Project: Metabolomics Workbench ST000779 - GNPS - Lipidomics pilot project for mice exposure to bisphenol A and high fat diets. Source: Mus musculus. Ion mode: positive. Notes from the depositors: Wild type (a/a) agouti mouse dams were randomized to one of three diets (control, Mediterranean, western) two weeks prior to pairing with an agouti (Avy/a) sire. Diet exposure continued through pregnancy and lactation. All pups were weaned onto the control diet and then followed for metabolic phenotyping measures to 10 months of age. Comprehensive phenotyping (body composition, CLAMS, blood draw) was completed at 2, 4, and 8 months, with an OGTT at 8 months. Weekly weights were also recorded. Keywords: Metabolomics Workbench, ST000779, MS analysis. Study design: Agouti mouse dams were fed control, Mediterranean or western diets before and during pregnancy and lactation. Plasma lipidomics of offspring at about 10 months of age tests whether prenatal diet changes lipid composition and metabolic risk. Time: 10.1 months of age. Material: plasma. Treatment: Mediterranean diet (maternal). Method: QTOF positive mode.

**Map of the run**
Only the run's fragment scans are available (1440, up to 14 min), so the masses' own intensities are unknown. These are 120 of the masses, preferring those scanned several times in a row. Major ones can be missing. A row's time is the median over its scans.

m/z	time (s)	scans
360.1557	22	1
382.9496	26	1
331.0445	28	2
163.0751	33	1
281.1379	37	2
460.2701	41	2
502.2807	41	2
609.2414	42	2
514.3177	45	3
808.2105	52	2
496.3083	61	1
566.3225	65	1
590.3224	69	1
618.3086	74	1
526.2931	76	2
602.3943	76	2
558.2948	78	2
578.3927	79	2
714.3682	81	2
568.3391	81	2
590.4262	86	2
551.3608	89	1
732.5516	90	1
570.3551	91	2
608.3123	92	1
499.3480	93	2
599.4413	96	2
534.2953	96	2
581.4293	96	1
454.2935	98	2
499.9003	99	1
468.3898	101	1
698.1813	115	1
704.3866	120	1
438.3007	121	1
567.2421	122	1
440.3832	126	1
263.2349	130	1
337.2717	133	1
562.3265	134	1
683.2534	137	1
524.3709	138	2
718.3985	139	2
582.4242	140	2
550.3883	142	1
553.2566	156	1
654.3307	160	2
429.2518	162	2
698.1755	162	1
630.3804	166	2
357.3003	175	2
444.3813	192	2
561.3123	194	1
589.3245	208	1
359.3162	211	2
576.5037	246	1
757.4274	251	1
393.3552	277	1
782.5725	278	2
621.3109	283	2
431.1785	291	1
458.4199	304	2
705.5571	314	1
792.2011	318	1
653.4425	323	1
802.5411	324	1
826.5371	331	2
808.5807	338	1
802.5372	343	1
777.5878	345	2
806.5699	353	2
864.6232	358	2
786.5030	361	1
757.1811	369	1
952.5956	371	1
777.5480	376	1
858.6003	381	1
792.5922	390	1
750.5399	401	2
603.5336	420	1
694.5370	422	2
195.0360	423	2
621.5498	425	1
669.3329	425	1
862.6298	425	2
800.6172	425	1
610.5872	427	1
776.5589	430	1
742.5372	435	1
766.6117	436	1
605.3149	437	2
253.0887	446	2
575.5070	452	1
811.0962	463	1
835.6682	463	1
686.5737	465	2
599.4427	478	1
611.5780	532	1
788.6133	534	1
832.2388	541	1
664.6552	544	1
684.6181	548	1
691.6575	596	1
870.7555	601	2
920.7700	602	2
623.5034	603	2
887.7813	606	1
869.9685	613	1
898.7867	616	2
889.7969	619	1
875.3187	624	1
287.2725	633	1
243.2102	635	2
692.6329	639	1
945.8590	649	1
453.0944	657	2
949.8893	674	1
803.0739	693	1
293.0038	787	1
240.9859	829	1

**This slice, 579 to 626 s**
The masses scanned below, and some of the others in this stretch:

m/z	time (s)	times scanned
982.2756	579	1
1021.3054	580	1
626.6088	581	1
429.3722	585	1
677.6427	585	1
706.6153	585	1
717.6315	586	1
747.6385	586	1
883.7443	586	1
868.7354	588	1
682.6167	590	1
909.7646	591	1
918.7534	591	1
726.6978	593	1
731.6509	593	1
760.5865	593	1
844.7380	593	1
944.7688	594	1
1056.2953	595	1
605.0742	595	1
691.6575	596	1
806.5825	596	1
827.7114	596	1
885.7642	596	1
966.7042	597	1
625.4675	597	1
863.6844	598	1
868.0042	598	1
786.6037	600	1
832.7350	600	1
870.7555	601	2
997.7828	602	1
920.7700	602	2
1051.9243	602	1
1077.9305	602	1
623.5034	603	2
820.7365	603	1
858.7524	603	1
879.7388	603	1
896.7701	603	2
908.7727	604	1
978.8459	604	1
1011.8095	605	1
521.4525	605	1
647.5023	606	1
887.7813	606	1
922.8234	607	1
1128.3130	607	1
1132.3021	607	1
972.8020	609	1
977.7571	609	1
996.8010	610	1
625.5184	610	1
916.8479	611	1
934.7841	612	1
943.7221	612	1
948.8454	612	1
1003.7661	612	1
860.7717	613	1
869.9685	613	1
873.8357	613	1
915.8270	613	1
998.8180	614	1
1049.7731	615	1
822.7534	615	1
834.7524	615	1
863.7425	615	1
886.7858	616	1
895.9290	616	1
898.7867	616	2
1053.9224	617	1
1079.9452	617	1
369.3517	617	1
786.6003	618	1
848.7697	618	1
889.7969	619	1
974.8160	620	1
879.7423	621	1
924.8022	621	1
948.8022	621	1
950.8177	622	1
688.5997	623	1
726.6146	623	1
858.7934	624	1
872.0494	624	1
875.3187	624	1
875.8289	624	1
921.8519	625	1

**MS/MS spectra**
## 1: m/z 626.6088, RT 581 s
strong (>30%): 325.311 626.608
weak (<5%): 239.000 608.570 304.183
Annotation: C39H80NO4+; most likely C39H76O4 as [M+NH4]+. No structure assigned. Class: Fatty Acyls.
Annotated peaks:
- 626.608: C39H80NO4+ precursor
- 325.311: C21H41O2+

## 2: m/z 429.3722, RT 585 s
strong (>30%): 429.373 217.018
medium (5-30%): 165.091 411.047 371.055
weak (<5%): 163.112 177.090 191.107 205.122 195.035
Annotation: The ion is C29H49O2+. This scan alone may not settle the call.

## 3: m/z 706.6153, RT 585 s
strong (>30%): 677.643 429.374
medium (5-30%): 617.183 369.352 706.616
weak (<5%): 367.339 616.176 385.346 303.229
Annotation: The ion is C47H80NO3+. This scan alone may not settle the call. Some main peaks are unassigned, so the spectrum may be mixed.

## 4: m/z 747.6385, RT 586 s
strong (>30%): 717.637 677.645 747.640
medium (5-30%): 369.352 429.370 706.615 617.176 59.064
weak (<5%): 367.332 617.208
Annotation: Best ion formula, uncertain: C49H83N2O3+. This ion alone may not settle the call.

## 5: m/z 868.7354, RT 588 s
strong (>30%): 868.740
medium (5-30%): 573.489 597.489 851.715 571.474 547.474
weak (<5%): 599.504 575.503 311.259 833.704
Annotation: Lipid: TG 52:6 (C55H94O6, [M+NH4]+). Sum composition; the individual chains are not resolved.
Annotated peaks:
- 868.740: C55H98NO6+ precursor
- 851.715: C55H95O6+
- 833.704: C55H93O5+
- 599.504: C39H67O4+
- 597.489: C39H65O4+
- 575.503: C37H67O4+
- 573.489: C37H65O4+
- 571.474: C37H63O4+
- 547.474: C35H63O4+
- 311.259: C19H35O3+

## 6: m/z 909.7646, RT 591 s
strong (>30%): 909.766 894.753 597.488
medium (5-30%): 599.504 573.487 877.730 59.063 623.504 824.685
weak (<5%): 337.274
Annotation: The ion is C57H101N2O6+. This ion alone may not settle the call.
Annotated peaks:
- 909.766: C57H101N2O6+ precursor
- 337.274: C21H37O3+

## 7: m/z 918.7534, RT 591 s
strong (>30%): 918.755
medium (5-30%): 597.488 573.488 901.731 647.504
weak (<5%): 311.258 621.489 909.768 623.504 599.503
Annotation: [M+NH4]+ of TG 56:9, C59H96O6 (rule-based lipid annotation). Sum composition; the individual chains are not resolved.
Annotated peaks:
- 918.755: C59H100NO6+ precursor
- 901.731: C59H97O6+
- 647.504: C43H67O4+
- 623.504: C41H67O4+
- 621.489: C41H65O4+
- 599.503: C39H67O4+
- 597.488: C39H65O4+
- 573.488: C37H65O4+
- 311.258: C19H35O3+

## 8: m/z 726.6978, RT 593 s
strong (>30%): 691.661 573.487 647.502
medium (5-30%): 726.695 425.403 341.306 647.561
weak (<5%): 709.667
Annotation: Best ion formula, uncertain: C45H92NO5+.
Annotated peaks:
- 726.695: C45H92NO5+ precursor
- 691.661: C45H87O4+
- 425.403: C27H53O3+
- 341.306: C21H41O3+

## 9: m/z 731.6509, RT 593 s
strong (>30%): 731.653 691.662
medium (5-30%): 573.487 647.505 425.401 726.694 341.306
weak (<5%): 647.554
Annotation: Best ion formula, uncertain: C45H88NaO5+.
Annotated peaks:
- 731.653: C45H88NaO5+ precursor
- 573.487: C35H66NaO4+
- 425.401: C27H53O3+
- 341.306: C21H41O3+

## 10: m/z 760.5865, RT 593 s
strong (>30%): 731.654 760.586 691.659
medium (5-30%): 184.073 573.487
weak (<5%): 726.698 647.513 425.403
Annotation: Best ion formula, uncertain: C42H83NO8P+. Some main peaks are unassigned, so the spectrum may be mixed.

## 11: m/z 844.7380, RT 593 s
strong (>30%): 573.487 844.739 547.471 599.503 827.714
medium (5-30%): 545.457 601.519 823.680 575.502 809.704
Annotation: [M+NH4]+ of TG 50:4, C53H94O6 (rule-based lipid annotation).
Annotated peaks:
- 844.739: C53H98NO6+ precursor
- 827.714: C53H95O6+
- 809.704: C53H93O5+
- 601.519: C39H69O4+
- 599.503: C39H67O4+
- 575.502: C37H67O4+
- 573.487: C37H65O4+
- 547.471: C35H63O4+
- 545.457: C35H61O4+

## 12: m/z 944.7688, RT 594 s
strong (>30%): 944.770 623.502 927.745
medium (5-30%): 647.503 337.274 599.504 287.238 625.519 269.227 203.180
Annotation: [M+NH4]+ of TG 58:10, C61H98O6 (rule-based lipid annotation). Only the total of carbons and double bonds is known.
Annotated peaks:
- 944.770: C61H102NO6+ precursor
- 927.745: C61H99O6+
- 647.503: C43H67O4+
- 625.519: C41H69O4+
- 623.502: C41H67O4+
- 599.504: C39H67O4+
- 337.274: C21H37O3+
- 287.238: C20H31O+
- 269.227: C20H29+
- 203.180: C15H23+

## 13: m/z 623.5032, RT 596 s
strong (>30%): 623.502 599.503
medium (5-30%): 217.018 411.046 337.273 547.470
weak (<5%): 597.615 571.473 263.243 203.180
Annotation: Best ion formula, uncertain: C41H67O4+.

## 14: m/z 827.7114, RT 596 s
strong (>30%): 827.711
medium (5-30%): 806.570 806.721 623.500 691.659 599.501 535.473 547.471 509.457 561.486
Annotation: Appears at about the same time as scan 11, and the two masses fit one molecule, C53H94O6, as [M+NH4]+ there and [M+H]+ here. The ion is then C53H95O6+.

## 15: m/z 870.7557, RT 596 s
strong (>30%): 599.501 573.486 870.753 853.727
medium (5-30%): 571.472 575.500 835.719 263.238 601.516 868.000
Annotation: triacylglycerol; TG 52:5; C55H96O6; [M+NH4]+. Only the total of carbons and double bonds is known.
Annotated peaks:
- 870.753: C55H100NO6+ precursor
- 853.727: C55H97O6+
- 835.719: C55H95O5+
- 599.501: C39H67O4+
- 573.486: C37H65O4+
- 571.472: C37H63O4+
- 263.238: C18H31O+

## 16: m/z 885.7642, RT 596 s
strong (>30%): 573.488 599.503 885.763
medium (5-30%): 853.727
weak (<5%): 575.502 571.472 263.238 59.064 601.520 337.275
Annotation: Best ion formula, uncertain: C55H101N2O6+. This ion alone may not settle the call.
Annotated peaks:
- 885.763: C55H101N2O6+ precursor
- 263.238: C18H31O+

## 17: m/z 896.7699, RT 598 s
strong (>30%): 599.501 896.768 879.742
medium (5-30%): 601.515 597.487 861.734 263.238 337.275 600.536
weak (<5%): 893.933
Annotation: Lipid: TG 54:6 (C57H98O6, [M+NH4]+). Sum composition; the individual chains are not resolved.
Annotated peaks:
- 896.768: C57H102NO6+ precursor
- 879.742: C57H99O6+
- 861.734: C57H97O5+
- 600.536: C39H70NO3+
- 599.501: C39H67O4+
- 597.487: C39H65O4+
- 337.275: C21H37O3+
- 263.238: C18H31O+

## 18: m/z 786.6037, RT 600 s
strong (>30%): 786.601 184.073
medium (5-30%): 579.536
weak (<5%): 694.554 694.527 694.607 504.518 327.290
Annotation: PC 36:2, C44H84NO8P, [M+H]+; phosphatidylcholine by its class-specific fragments.
Annotated peaks:
- 786.601: C44H85NO8P+ precursor
- 694.554: C41H77NO5P+
- 579.536: C37H71O4+
- 184.073: C5H15NO4P+

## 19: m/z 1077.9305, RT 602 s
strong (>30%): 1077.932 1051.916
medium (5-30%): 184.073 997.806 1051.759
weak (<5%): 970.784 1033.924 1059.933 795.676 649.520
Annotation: Best ion formula, uncertain: C65H126N2O7P+.
Annotated peaks:
- 1077.932: C65H126N2O7P+ precursor
- 1051.916: C63H124N2O7P+
- 795.676: C47H92N2O5P+
- 184.073: C5H15NO4P+

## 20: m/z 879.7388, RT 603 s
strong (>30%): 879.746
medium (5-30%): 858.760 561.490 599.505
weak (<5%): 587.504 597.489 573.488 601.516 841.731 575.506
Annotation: Appears at about the same time as scan 17, and the two masses fit one molecule, C57H98O6, as [M+NH4]+ there and [M+H]+ here. So this ion is probably C57H99O6+.
Annotated peaks:
- 879.746: C57H99O6+ precursor
- 841.731: C54H97O6+
- 599.505: C39H67O4+
- 597.489: C39H65O4+
- 587.504: C38H67O4+
- 575.506: C37H67O4+
- 573.488: C37H65O4+
- 561.490: C36H65O4+

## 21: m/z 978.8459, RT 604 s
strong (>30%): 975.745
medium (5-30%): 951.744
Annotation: Best ion formula, uncertain: C63H112NO6+.

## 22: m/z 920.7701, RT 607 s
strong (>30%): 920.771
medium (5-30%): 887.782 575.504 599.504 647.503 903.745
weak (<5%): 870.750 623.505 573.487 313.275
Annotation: triacylglycerol; TG 56:8; C59H98O6; [M+NH4]+.
Annotated peaks:
- 920.771: C59H102NO6+ precursor
- 903.745: C59H99O6+
- 647.503: C43H67O4+
- 623.505: C41H67O4+
- 599.504: C39H67O4+
- 575.504: C37H67O4+
- 573.487: C37H65O4+
- 313.275: C19H37O3+

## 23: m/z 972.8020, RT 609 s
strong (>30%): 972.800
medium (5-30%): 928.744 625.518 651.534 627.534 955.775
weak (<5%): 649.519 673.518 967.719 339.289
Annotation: The ion is C63H106NO6+. Class: Glycerolipids.
Annotated peaks:
- 972.800: C63H106NO6+ precursor
- 955.775: C63H103O6+
- 928.744: C60H98NO6+
- 673.518: C45H69O4+
- 651.534: C43H71O4+
- 649.519: C43H69O4+
- 627.534: C41H71O4+
- 625.518: C41H69O4+
- 339.289: C21H39O3+

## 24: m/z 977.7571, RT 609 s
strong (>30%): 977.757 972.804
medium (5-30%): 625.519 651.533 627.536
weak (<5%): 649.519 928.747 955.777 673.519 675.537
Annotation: Best ion formula, uncertain: C63H102NaO6+.

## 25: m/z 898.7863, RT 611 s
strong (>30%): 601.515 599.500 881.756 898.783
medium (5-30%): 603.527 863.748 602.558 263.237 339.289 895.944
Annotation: Level 3: TG 54:5 | C57H100O6 | [M+NH4]+. Sum composition; the individual chains are not resolved.
Annotated peaks:
- 898.783: C57H104NO6+ precursor
- 881.756: C57H101O6+
- 863.748: C57H99O5+
- 603.527: C38H69NO4+•
- 339.289: C21H39O3+
- 263.237: C18H31O+

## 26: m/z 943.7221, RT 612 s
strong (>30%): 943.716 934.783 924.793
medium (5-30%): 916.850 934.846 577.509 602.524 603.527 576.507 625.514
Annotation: Best ion formula, uncertain: C59H100KO6+. This ion alone may not settle the call.

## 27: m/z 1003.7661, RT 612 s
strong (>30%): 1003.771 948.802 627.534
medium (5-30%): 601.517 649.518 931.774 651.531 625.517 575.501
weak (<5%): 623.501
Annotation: Best ion formula, uncertain: C65H104NaO6+. This ion alone may not settle the call.
Annotated peaks:
- 1003.771: C65H104NaO6+ precursor
- 651.531: C41H72NaO4+

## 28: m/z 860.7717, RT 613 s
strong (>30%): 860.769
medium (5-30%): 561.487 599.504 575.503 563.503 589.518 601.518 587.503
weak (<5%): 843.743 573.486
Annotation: Lipid: TG 51:3 (C54H98O6, [M+NH4]+). Sum composition; the individual chains are not resolved.
Annotated peaks:
- 860.769: C54H102NO6+ precursor
- 843.743: C54H99O6+
- 601.518: C39H69O4+
- 589.518: C38H69O4+
- 587.503: C38H67O4+
- 575.503: C37H67O4+
- 573.486: C37H65O4+
- 563.503: C36H67O4+
- 561.487: C36H65O4+

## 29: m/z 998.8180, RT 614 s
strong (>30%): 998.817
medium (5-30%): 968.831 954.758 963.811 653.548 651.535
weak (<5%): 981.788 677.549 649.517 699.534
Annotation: The ion is C65H108NO6+. Class: Glycerolipids.
Annotated peaks:
- 998.817: C65H108NO6+ precursor
- 981.788: C65H105O6+
- 963.811: C65H105NO4+•
- 954.758: C62H100NO6+
- 699.534: C47H71O4+
- 677.549: C45H73O4+
- 653.548: C43H73O4+
- 651.535: C43H71O4+
- 649.517: C43H69O4+

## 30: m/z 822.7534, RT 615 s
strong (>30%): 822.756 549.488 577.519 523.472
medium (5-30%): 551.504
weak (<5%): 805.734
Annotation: [M+NH4]+ of TG 48:1, C51H96O6 (rule-based lipid annotation). Only the total of carbons and double bonds is known.
Annotated peaks:
- 822.756: C51H100NO6+ precursor
- 577.519: C37H69O4+
- 551.504: C35H67O4+
- 549.488: C35H65O4+
- 523.472: C33H63O4+

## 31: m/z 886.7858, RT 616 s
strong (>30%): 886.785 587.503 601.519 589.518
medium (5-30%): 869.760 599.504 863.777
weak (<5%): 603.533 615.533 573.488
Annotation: Level 3: TG 53:4 | C56H100O6 | [M+NH4]+.
Annotated peaks:
- 886.785: C56H104NO6+ precursor
- 869.760: C56H101O6+
- 615.533: C40H71O4+
- 603.533: C39H71O4+
- 601.519: C39H69O4+
- 599.504: C39H67O4+
- 589.518: C38H69O4+
- 587.503: C38H67O4+
- 573.488: C37H65O4+

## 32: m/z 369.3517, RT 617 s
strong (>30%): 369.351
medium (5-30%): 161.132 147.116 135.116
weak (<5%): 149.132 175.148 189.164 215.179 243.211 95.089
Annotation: The ion is C27H45+. Class: Steroids and steroid derivatives.
Annotated peaks:
- 369.351: C27H45+ precursor
- 243.211: C18H27+
- 215.179: C16H23+
- 189.164: C14H21+
- 175.148: C13H19+
- 161.132: C12H17+
- 149.132: C11H17+
- 147.116: C11H15+
- 135.116: C10H15+

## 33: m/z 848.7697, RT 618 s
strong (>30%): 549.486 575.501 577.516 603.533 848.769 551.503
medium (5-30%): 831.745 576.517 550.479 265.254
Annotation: Lipid: TG 50:2 (C53H98O6, [M+NH4]+).
Annotated peaks:
- 848.769: C53H102NO6+ precursor
- 831.745: C53H99O6+
- 603.533: C39H71O4+
- 575.501: C37H67O4+
- 551.503: C35H67O4+
- 549.486: C35H65O4+
- 265.254: C18H33O+

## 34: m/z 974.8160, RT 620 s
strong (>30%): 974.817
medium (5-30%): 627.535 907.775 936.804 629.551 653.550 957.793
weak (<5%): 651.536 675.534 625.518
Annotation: The ion is C63H108NO6+. Class: Glycerolipids.
Annotated peaks:
- 974.817: C63H108NO6+ precursor
- 957.793: C63H105O6+
- 936.804: C60H106NO6+
- 907.775: C59H103O6+
- 675.534: C45H71O4+
- 653.550: C43H73O4+
- 651.536: C43H71O4+
- 629.551: C41H73O4+
- 627.535: C41H71O4+
- 625.518: C41H69O4+

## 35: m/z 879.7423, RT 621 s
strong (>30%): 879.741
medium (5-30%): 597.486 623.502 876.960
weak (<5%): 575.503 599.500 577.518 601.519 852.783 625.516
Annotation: C55H100NaO6+; most likely C55H100O6 as [M+Na]+. No structure assigned.
Annotated peaks:
- 879.741: C55H100NaO6+ precursor
- 625.516: C39H70NaO4+
- 623.502: C39H68NaO4+
- 599.500: C37H68NaO4+

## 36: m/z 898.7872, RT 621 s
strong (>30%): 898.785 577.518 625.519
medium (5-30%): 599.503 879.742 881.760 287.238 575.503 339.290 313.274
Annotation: Level 3: TG 54:5 | C57H100O6 | [M+NH4]+.
Annotated peaks:
- 898.785: C57H104NO6+ precursor
- 881.760: C57H101O6+
- 625.519: C41H69O4+
- 599.503: C39H67O4+
- 577.518: C37H69O4+
- 575.503: C37H67O4+
- 339.290: C21H39O3+
- 313.274: C19H37O3+
- 287.238: C20H31O+

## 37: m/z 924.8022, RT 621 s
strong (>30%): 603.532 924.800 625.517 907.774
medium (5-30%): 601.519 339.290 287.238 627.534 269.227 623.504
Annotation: [M+NH4]+ of TG 56:6, C59H102O6 (rule-based lipid annotation).
Annotated peaks:
- 924.800: C59H106NO6+ precursor
- 907.774: C59H103O6+
- 627.534: C41H71O4+
- 625.517: C41H69O4+
- 623.504: C41H67O4+
- 603.532: C39H71O4+
- 601.519: C39H69O4+
- 339.290: C21H39O3+
- 287.238: C20H31O+
- 269.227: C20H29+

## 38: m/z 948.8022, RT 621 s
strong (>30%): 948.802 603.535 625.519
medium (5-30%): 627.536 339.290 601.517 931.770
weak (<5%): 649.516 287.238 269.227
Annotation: Level 3: TG 58:8 | C61H102O6 | [M+NH4]+.
Annotated peaks:
- 948.802: C61H106NO6+ precursor
- 649.516: C43H69O4+
- 627.536: C41H71O4+
- 625.519: C41H69O4+
- 603.535: C39H71O4+
- 601.517: C39H69O4+
- 339.290: C21H39O3+
- 287.238: C20H31O+
- 269.227: C20H29+

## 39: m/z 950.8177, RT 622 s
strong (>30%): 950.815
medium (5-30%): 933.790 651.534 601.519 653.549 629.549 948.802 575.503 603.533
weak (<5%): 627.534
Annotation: The ion is C61H108NO6+. Class: Glycerolipids.
Annotated peaks:
- 950.815: C61H108NO6+ precursor
- 933.790: C61H105O6+
- 653.549: C43H73O4+
- 651.534: C43H71O4+
- 629.549: C41H73O4+
- 627.534: C41H71O4+
- 603.533: C39H71O4+
- 601.519: C39H69O4+
- 575.503: C37H67O4+

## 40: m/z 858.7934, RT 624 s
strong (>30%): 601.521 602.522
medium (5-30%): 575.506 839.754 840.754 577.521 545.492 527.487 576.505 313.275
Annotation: C55H104NO5+; most likely C55H100O5 as [M+NH4]+. No structure assigned. Class: Glycerolipids.
Annotated peaks:
- 840.754: C55H100O5+•
- 601.521: C39H69O4+
- 577.521: C37H69O4+
- 575.506: C37H67O4+
- 545.492: C36H65O3+
- 527.487: C36H63O2+
- 313.275: C19H37O3+

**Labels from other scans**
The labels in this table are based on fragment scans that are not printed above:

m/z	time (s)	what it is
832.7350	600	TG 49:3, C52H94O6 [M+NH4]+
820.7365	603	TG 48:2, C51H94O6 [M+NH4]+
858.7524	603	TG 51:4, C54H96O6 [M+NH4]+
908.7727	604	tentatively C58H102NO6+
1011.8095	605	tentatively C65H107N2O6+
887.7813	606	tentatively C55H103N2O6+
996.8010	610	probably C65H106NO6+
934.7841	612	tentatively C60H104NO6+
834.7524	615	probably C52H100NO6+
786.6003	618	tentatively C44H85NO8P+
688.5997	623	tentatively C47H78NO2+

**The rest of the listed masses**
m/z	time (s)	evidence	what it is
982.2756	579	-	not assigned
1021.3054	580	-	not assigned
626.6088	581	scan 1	probably C39H76O4 [M+NH4]+
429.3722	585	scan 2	probably C29H49O2+
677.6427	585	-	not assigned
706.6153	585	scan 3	probably C47H80NO3+ (the spectrum may be mixed)
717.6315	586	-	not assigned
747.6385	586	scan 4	tentatively C49H83N2O3+
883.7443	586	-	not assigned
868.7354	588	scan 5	TG 52:6, C55H94O6 [M+NH4]+
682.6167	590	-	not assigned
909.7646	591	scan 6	probably C57H101N2O6+
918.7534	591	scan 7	TG 56:9, C59H96O6 [M+NH4]+
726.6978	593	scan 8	tentatively C45H92NO5+
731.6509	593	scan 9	tentatively C45H88NaO5+
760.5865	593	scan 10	tentatively C42H83NO8P+ (the spectrum may be mixed)
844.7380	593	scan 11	TG 50:4, C53H94O6 [M+NH4]+
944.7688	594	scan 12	TG 58:10, C61H98O6 [M+NH4]+
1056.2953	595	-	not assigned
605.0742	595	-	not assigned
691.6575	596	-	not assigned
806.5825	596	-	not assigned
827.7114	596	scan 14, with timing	probably [M+H]+ of the molecule that gives 844.7380 (TG 50:4)
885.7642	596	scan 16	tentatively C55H101N2O6+
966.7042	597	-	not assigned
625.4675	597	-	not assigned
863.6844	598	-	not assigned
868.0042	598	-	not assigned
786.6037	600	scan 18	PC 36:2, C44H84NO8P [M+H]+
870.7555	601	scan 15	TG 52:5, C55H96O6 [M+NH4]+
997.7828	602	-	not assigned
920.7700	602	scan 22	TG 56:8, C59H98O6 [M+NH4]+
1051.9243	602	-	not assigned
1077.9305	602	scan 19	tentatively C65H126N2O7P+
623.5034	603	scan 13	tentatively C41H67O4+
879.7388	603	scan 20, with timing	probably [M+H]+ of the molecule that gives 896.7701 (TG 54:6)
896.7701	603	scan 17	TG 54:6, C57H98O6 [M+NH4]+
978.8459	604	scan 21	tentatively C63H112NO6+
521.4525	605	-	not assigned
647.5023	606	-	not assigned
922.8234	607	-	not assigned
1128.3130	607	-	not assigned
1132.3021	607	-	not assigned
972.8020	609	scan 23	C63H106NO6+
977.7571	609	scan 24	tentatively C63H102NaO6+
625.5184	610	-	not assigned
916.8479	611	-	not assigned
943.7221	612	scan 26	tentatively C59H100KO6+
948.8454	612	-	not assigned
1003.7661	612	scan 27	tentatively C65H104NaO6+
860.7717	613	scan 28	TG 51:3, C54H98O6 [M+NH4]+
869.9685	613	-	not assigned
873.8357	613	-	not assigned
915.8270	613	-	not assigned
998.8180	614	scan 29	C65H108NO6+
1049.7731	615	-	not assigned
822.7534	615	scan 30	TG 48:1, C51H96O6 [M+NH4]+
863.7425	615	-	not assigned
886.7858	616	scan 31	TG 53:4, C56H100O6 [M+NH4]+
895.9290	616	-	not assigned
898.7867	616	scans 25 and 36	TG 54:5, C57H100O6 [M+NH4]+
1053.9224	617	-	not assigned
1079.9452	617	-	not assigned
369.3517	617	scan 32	C27H45+
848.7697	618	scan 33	TG 50:2, C53H98O6 [M+NH4]+
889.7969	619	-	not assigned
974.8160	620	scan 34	C63H108NO6+
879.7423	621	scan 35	probably C55H100O6 [M+Na]+
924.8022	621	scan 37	TG 56:6, C59H102O6 [M+NH4]+
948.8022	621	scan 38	TG 58:8, C61H102O6 [M+NH4]+
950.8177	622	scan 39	C61H108NO6+
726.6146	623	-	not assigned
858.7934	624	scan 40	probably C55H100O5 [M+NH4]+
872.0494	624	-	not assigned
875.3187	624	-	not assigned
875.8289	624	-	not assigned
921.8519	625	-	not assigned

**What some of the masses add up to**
- At 593 s, 2 masses probably come from one molecule, TG 50:4 (C53H94O6): 844.7380 [M+NH4]+ and 827.7114 [M+H]+.
- At 603 s, 2 masses probably come from one molecule, TG 54:6 (C57H98O6): 896.7701 [M+NH4]+ and 879.7388 [M+H]+.